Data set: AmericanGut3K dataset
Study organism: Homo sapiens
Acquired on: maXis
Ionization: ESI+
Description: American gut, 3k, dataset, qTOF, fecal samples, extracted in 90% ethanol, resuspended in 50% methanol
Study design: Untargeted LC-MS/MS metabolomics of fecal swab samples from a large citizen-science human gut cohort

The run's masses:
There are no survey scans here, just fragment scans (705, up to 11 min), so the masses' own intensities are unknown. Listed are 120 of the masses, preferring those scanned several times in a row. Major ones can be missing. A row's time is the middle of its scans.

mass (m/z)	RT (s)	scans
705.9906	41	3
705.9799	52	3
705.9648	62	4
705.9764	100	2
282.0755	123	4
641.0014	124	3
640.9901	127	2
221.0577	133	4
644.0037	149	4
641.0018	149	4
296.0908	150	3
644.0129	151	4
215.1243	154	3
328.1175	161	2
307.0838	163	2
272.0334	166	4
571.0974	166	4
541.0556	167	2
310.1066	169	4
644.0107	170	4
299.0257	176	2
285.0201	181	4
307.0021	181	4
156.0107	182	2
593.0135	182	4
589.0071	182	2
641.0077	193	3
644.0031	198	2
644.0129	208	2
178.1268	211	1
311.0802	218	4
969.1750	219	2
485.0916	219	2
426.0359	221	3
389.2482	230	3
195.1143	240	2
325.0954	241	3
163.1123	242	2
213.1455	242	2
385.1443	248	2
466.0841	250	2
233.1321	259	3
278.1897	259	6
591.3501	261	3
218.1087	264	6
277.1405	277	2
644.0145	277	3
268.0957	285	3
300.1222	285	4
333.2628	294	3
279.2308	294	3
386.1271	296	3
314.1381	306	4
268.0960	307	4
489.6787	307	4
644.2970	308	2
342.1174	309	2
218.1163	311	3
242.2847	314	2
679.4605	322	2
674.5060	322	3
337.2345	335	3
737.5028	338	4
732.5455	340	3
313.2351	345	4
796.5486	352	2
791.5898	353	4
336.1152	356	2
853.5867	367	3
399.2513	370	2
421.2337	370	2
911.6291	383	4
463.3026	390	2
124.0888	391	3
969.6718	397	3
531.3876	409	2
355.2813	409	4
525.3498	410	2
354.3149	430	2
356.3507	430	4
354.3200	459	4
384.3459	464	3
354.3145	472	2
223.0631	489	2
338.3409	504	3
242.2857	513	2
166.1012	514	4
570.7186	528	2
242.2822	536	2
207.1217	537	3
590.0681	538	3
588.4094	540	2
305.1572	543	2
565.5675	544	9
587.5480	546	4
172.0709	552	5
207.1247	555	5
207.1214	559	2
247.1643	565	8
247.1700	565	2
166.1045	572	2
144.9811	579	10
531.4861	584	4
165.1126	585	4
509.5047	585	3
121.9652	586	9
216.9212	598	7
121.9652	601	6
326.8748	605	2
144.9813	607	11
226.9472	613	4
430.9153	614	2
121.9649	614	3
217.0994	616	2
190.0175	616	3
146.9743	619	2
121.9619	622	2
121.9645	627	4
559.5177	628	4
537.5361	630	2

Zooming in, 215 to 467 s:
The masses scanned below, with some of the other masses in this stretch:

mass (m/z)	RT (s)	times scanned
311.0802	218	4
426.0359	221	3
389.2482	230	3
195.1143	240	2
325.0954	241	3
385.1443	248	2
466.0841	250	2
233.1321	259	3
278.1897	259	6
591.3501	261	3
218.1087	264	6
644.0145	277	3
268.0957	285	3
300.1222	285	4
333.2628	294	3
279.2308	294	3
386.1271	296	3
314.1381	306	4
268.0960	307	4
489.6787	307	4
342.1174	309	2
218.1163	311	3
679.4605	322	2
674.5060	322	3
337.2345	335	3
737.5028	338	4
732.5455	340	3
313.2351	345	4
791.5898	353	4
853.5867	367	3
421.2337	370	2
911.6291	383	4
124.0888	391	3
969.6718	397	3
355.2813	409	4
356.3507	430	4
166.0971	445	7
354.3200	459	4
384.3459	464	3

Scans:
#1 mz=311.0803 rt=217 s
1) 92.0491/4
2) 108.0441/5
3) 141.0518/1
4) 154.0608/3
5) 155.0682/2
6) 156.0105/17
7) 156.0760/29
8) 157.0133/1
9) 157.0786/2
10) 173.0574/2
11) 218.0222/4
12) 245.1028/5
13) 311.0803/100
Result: [M+H]+, C12H14N4O4S, COc1cc(NS(=O)(=O)c2ccc(N)cc2)nc(OC)n1, Sulfadimethoxine [level 2] Could also be Sulfadoxine (COc1ncnc(NS(=O)(=O)c2ccc(N)cc2)c1OC). (Benzenoids / Benzene and substituted derivatives).
Peak assignments:
92.0491 C6H6N+
108.0441 C6H6NO+
154.0608 C6H8N3O2+
156.0105 C6H6NO2S+
156.0760 C6H10N3O2+
218.0222 C6H8N3O4S+
245.1028 C12H13N4O2+
311.0803 C12H15N4O4S+ precursor

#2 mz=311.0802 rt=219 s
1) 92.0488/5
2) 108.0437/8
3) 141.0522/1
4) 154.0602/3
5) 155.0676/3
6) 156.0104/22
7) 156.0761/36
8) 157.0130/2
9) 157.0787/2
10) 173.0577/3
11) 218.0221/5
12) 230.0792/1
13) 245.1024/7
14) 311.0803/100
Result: Ion formula C12H15N4O4S+; adduct and structure open. Class: Benzene and substituted derivatives.
Peak assignments:
92.0488 C6H6N+
108.0437 C6H6NO+
154.0602 C6H8N3O2+
156.0104 C6H6NO2S+
156.0761 C6H10N3O2+
218.0221 C6H8N3O4S+
245.1024 C12H13N4O2+
311.0803 C12H15N4O4S+ precursor

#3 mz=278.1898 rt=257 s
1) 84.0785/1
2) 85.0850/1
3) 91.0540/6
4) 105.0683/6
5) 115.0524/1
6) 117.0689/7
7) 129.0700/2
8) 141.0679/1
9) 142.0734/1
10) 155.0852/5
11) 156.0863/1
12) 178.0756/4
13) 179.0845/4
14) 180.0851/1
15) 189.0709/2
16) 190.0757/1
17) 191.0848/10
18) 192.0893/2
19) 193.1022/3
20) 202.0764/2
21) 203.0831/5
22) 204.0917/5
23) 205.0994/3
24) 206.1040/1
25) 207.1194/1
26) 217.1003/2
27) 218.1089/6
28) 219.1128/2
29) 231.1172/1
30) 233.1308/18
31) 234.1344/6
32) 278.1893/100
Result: Ion formula C20H24N+; adduct and structure open. Class: Dibenzocycloheptenes.
Peak assignments:
91.0540 C7H7+
117.0689 C9H9+
129.0700 C10H9+
155.0852 C12H11+
179.0845 C14H11+
191.0848 C15H11+
204.0917 C16H12+•
205.0994 C16H13+
218.1089 C17H14+•
233.1308 C18H17+
278.1893 C20H24N+ precursor

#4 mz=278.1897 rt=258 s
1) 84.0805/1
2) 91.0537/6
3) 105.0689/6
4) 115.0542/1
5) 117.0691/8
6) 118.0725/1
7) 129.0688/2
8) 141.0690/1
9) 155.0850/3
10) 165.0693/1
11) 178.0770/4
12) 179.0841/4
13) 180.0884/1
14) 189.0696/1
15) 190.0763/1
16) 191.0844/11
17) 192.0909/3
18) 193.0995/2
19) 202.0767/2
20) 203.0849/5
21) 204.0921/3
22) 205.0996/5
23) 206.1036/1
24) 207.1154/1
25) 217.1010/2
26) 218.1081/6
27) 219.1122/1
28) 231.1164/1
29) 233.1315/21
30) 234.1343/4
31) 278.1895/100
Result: Ion formula C20H24N+; adduct and structure open. Class: Dibenzocycloheptenes.
Peak assignments:
84.0805 C5H10N+
91.0537 C7H7+
105.0689 C8H9+
115.0542 C9H7+
117.0691 C9H9+
129.0688 C10H9+
155.0850 C12H11+
165.0693 C13H9+
178.0770 C14H10+•
179.0841 C14H11+
191.0844 C15H11+
204.0921 C16H12+•
205.0996 C16H13+
218.1081 C17H14+•
233.1315 C18H17+
278.1895 C20H24N+ precursor

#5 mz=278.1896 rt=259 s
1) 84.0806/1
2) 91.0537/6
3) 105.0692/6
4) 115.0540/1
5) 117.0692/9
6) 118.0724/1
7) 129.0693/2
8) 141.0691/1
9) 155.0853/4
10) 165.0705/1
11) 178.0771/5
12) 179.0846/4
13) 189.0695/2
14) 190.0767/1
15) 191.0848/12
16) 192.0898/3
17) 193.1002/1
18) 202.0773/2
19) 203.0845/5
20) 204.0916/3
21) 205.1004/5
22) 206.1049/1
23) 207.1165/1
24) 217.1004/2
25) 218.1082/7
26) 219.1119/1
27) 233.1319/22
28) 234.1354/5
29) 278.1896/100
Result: Ion formula C20H24N+; adduct and structure open. Class: Dibenzocycloheptenes.
Peak assignments:
84.0806 C5H10N+
91.0537 C7H7+
105.0692 C8H9+
115.0540 C9H7+
117.0692 C9H9+
129.0693 C10H9+
141.0691 C11H9+
155.0853 C12H11+
178.0771 C14H10+•
179.0846 C14H11+
191.0848 C15H11+
193.1002 C15H13+
204.0916 C16H12+•
205.1004 C16H13+
218.1082 C17H14+•
233.1319 C18H17+
278.1896 C20H24N+ precursor

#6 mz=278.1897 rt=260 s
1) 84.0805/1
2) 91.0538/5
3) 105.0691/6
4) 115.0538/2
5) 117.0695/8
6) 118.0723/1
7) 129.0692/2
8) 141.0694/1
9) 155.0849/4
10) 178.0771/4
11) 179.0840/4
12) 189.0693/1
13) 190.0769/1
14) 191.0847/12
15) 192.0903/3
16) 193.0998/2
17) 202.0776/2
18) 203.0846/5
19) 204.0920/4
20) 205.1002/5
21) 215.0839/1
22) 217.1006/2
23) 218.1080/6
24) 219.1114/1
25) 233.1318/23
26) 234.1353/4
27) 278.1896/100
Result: Ion formula C20H24N+; adduct and structure open. Class: Dibenzocycloheptenes.
Peak assignments:
84.0805 C5H10N+
91.0538 C7H7+
105.0691 C8H9+
115.0538 C9H7+
117.0695 C9H9+
129.0692 C10H9+
141.0694 C11H9+
155.0849 C12H11+
178.0771 C14H10+•
179.0840 C14H11+
191.0847 C15H11+
193.0998 C15H13+
204.0920 C16H12+•
205.1002 C16H13+
218.1080 C17H14+•
233.1318 C18H17+
278.1896 C20H24N+ precursor

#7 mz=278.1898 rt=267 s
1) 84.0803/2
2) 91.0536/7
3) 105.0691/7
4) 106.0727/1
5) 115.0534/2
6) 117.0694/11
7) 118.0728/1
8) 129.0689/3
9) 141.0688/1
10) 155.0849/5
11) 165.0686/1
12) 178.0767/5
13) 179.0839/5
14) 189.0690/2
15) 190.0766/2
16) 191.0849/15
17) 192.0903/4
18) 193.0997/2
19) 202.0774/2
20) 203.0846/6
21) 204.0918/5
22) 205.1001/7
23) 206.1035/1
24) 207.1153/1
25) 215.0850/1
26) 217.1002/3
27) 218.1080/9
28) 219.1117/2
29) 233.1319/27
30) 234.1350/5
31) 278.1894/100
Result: Ion formula C20H24N+; adduct and structure open. Class: Dibenzocycloheptenes.
Peak assignments:
84.0803 C5H10N+
91.0536 C7H7+
105.0691 C8H9+
115.0534 C9H7+
117.0694 C9H9+
129.0689 C10H9+
141.0688 C11H9+
155.0849 C12H11+
178.0767 C14H10+•
191.0849 C15H11+
193.0997 C15H13+
204.0918 C16H12+•
205.1001 C16H13+
218.1080 C17H14+•
233.1319 C18H17+
278.1894 C20H24N+ precursor

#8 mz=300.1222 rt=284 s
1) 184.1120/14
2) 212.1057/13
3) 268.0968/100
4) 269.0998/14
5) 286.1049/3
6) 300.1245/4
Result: Ion C17H18NO4+, likely [M+H]+ of C17H17NO4; structure open. Class: Coumarins and derivatives.
Peak assignments:
184.1120 C13H14N+
212.1057 C14H14NO+
268.0968 C16H14NO3+
300.1245 C17H18NO4+ precursor
Ranked candidates for C17H17NO4 [M+H]+:
COC(=O)c1cc2cc3c4c(c2oc1=O)CCCN4CCC3 (in silico) 20%
not listed 80%

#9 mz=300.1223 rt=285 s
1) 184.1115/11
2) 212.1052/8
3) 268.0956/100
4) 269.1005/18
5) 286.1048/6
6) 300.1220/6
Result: Ion C17H18NO4+, likely [M+H]+ of C17H17NO4; structure open. Class: Coumarins and derivatives.
Peak assignments:
184.1115 C13H14N+
212.1052 C14H14NO+
268.0956 C16H14NO3+
300.1220 C17H18NO4+ precursor
Ranked candidates for C17H17NO4 [M+H]+:
COC(=O)c1cc2cc3c4c(c2oc1=O)CCCN4CCC3 (in silico) 20%
not listed 80%

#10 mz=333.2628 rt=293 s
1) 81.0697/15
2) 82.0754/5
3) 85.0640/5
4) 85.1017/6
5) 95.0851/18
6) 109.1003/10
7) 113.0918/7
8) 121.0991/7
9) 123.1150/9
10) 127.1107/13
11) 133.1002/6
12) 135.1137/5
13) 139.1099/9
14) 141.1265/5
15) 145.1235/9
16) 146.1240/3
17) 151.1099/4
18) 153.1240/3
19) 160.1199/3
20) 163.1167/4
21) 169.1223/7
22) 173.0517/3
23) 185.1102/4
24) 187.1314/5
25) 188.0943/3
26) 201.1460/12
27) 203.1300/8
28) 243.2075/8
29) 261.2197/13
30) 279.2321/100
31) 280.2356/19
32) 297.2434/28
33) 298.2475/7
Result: Ion C18H37O5+, likely [M+H]+ of C18H36O5; structure open. Class: Fatty Acyls.
Peak assignments:
81.0697 C6H9+
85.0640 C5H9O+
85.1017 C6H13+
95.0851 C7H11+
109.1003 C8H13+
127.1107 C8H15O+
133.1002 C10H13+
141.1265 C9H17O+
169.1223 C10H17O2+
187.1314 C10H19O3+
261.2197 C18H29O+
279.2321 C18H31O2+
297.2434 C18H33O3+
Ranked candidates for C18H36O5 [M+H]+:
10,11,12-trihydroxyoctadecanoic acid, CCCCCCC(O)C(O)C(O)CCCCCCCCC(=O)O 9%
9,11,12-trihydroxyoctadecanoic acid, CCCCCCC(O)C(O)CC(O)CCCCCCCC(=O)O 4%
9,10,12-trihydroxyoctadecanoic acid, CCCCCCC(O)CC(O)C(O)CCCCCCCC(=O)O 4%
Isophloionolic acid, O=C(O)CCCCCCCC(O)C(O)CCCCCCCCO 3%
not listed 80%

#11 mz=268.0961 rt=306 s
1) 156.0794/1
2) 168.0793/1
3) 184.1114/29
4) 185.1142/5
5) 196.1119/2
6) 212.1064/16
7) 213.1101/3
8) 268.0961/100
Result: Ion formula C16H14NO3+; adduct and structure open. Class: Coumarins and derivatives. Possibly formed in the source.
Peak assignments:
184.1114 C13H14N+
196.1119 C14H14N+
212.1064 C14H14NO+
268.0961 C16H14NO3+ precursor

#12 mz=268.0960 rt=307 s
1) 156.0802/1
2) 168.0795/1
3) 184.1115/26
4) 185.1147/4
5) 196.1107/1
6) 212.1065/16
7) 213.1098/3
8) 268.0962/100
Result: Ion formula C16H14NO3+; adduct and structure open. Class: Coumarins and derivatives. Possibly formed in the source.
Peak assignments:
184.1115 C13H14N+
212.1065 C14H14NO+
268.0962 C16H14NO3+ precursor

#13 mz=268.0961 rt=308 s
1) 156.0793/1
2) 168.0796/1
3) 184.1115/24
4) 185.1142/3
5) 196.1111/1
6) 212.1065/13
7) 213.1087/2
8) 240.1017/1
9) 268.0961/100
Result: Ion formula C16H14NO3+; adduct and structure open. Class: Coumarins and derivatives. Possibly formed in the source.
Peak assignments:
184.1115 C13H14N+
212.1065 C14H14NO+
268.0961 C16H14NO3+ precursor

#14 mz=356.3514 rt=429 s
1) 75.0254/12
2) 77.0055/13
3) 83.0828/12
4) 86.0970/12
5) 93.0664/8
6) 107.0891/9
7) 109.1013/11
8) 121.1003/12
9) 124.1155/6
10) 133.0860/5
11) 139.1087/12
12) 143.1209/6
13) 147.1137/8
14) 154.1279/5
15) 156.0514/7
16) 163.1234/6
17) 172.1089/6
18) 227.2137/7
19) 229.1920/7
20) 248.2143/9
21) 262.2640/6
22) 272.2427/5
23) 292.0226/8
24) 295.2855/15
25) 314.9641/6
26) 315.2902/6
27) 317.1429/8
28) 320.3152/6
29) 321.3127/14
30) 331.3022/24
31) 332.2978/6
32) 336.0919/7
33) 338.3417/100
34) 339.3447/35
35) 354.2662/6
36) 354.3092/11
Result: Ion formula C22H46NO2+; adduct and structure open.
Peak assignments:
86.0970 C5H12N+
109.1013 C8H13+
121.1003 C9H13+
321.3127 C22H41O+
338.3417 C22H44NO+

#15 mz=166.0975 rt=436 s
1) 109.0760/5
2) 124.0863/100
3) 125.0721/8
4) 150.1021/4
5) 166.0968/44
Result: Ion C8H12N3O+, likely [M+H]+ of C8H11N3O; structure open.
Peak assignments:
109.0760 C6H9N2+
124.0863 C6H10N3+
166.0968 C8H12N3O+ precursor
Ranked candidates for C8H11N3O [M+H]+:
CC(=O)Nc1cc(C)cc(N)n1 (in silico) 7%
CC(=O)Nc1ccc(C)c(N)n1 (in silico) 3%
CC(=O)Nc1nc(N)ccc1C (in silico) 3%
not listed 87%

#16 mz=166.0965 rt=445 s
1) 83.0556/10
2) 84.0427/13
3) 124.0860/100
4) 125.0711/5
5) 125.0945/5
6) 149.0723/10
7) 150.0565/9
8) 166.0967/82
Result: Ion C8H12N3O+, likely [M+H]+ of C8H11N3O; structure open.
Peak assignments:
124.0860 C6H10N3+
125.0711 C6H9N2O+
166.0967 C8H12N3O+ precursor
Ranked candidates for C8H11N3O [M+H]+:
CC(=O)Nc1cnc(C)nc1C (in silico) 7%
N-(2,5-dimethylpyrimidin-4-yl)acetamide, CC(=O)Nc1nc(C)ncc1C (in silico) 7%
N-(4,6-dimethylpyrimidin-2-yl)acetamide, CC(=O)Nc1nc(C)cc(C)n1 6%
1-(4,6-dimethyl-1,3,5-triazin-2-yl)propan-2-one, CC(=O)Cc1nc(C)nc(C)n1 6%
N-(2,6-dimethylpyrimidin-4-yl)acetamide, CC(=O)Nc1cc(C)nc(C)n1 (in silico) 3%
not listed 71%

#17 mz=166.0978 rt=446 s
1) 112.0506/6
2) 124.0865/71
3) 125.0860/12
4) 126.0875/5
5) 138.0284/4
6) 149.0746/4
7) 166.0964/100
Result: Ion C8H12N3O+, likely [M+H]+ of C8H11N3O; structure open. Class: Organonitrogen compounds.
Peak assignments:
112.0506 C4H6N3O+
124.0865 C6H10N3+
166.0964 C8H12N3O+ precursor
Ranked candidates for C8H11N3O [M+H]+:
N-(2,5-dimethylpyrimidin-4-yl)acetamide, CC(=O)Nc1nc(C)ncc1C (in silico) 8%
N-(2,6-dimethylpyrimidin-4-yl)acetamide, CC(=O)Nc1cc(C)nc(C)n1 (in silico) 6%
N-(4,6-dimethylpyrimidin-2-yl)acetamide, CC(=O)Nc1nc(C)cc(C)n1 6%
not listed 80%

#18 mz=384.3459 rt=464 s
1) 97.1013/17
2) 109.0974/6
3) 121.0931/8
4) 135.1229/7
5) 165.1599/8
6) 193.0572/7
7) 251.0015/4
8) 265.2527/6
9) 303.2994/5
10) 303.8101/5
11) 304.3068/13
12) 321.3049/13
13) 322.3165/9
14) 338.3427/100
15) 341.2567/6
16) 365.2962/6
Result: Ion formula C23H46NO3+; adduct and structure open.
Peak assignments:
97.1013 C7H13+
265.2527 C18H33O+
338.3427 C22H44NO+

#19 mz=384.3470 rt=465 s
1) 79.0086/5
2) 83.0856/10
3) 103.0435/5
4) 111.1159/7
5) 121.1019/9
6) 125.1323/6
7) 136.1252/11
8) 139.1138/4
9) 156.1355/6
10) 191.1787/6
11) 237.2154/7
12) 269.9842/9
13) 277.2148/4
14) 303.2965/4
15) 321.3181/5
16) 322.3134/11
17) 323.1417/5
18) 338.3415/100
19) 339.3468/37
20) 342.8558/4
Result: Ion formula C23H46NO3+; adduct and structure open.
Peak assignments:
83.0856 C6H11+
111.1159 C8H15+
121.1019 C9H13+
125.1323 C9H17+
191.1787 C14H23+
338.3415 C22H44NO+

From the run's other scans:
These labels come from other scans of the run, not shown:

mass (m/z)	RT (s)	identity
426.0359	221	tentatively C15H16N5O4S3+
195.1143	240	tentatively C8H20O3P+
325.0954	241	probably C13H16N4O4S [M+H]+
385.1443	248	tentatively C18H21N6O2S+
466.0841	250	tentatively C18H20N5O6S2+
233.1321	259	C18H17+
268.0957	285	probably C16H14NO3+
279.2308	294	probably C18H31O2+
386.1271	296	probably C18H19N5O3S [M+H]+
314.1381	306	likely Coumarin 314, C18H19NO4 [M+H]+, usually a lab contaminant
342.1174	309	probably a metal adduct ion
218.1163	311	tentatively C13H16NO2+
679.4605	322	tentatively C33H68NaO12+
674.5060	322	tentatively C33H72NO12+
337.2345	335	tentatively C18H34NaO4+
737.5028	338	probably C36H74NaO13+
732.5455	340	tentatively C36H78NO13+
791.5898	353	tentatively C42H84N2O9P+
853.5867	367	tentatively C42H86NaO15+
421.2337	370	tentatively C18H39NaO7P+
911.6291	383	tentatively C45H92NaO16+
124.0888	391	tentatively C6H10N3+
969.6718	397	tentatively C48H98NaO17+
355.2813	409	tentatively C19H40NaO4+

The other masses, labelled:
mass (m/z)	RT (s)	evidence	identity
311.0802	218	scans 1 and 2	putatively Sulfadimethoxine or an isomer, C12H14N4O4S [M+H]+, often an added standard
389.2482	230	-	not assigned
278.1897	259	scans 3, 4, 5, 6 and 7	C20H24N+
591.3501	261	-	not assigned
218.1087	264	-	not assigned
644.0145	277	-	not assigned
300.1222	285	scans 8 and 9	probably C17H17NO4 [M+H]+
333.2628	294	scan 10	probably C18H36O5 [M+H]+
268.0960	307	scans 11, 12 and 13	C16H14NO3+
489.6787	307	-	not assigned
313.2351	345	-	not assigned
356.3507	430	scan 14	C22H46NO2+
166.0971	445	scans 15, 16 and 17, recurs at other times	probably C8H11N3O [M+H]+ (perhaps background, or a peak's tail)
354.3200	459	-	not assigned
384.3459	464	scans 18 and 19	C23H46NO3+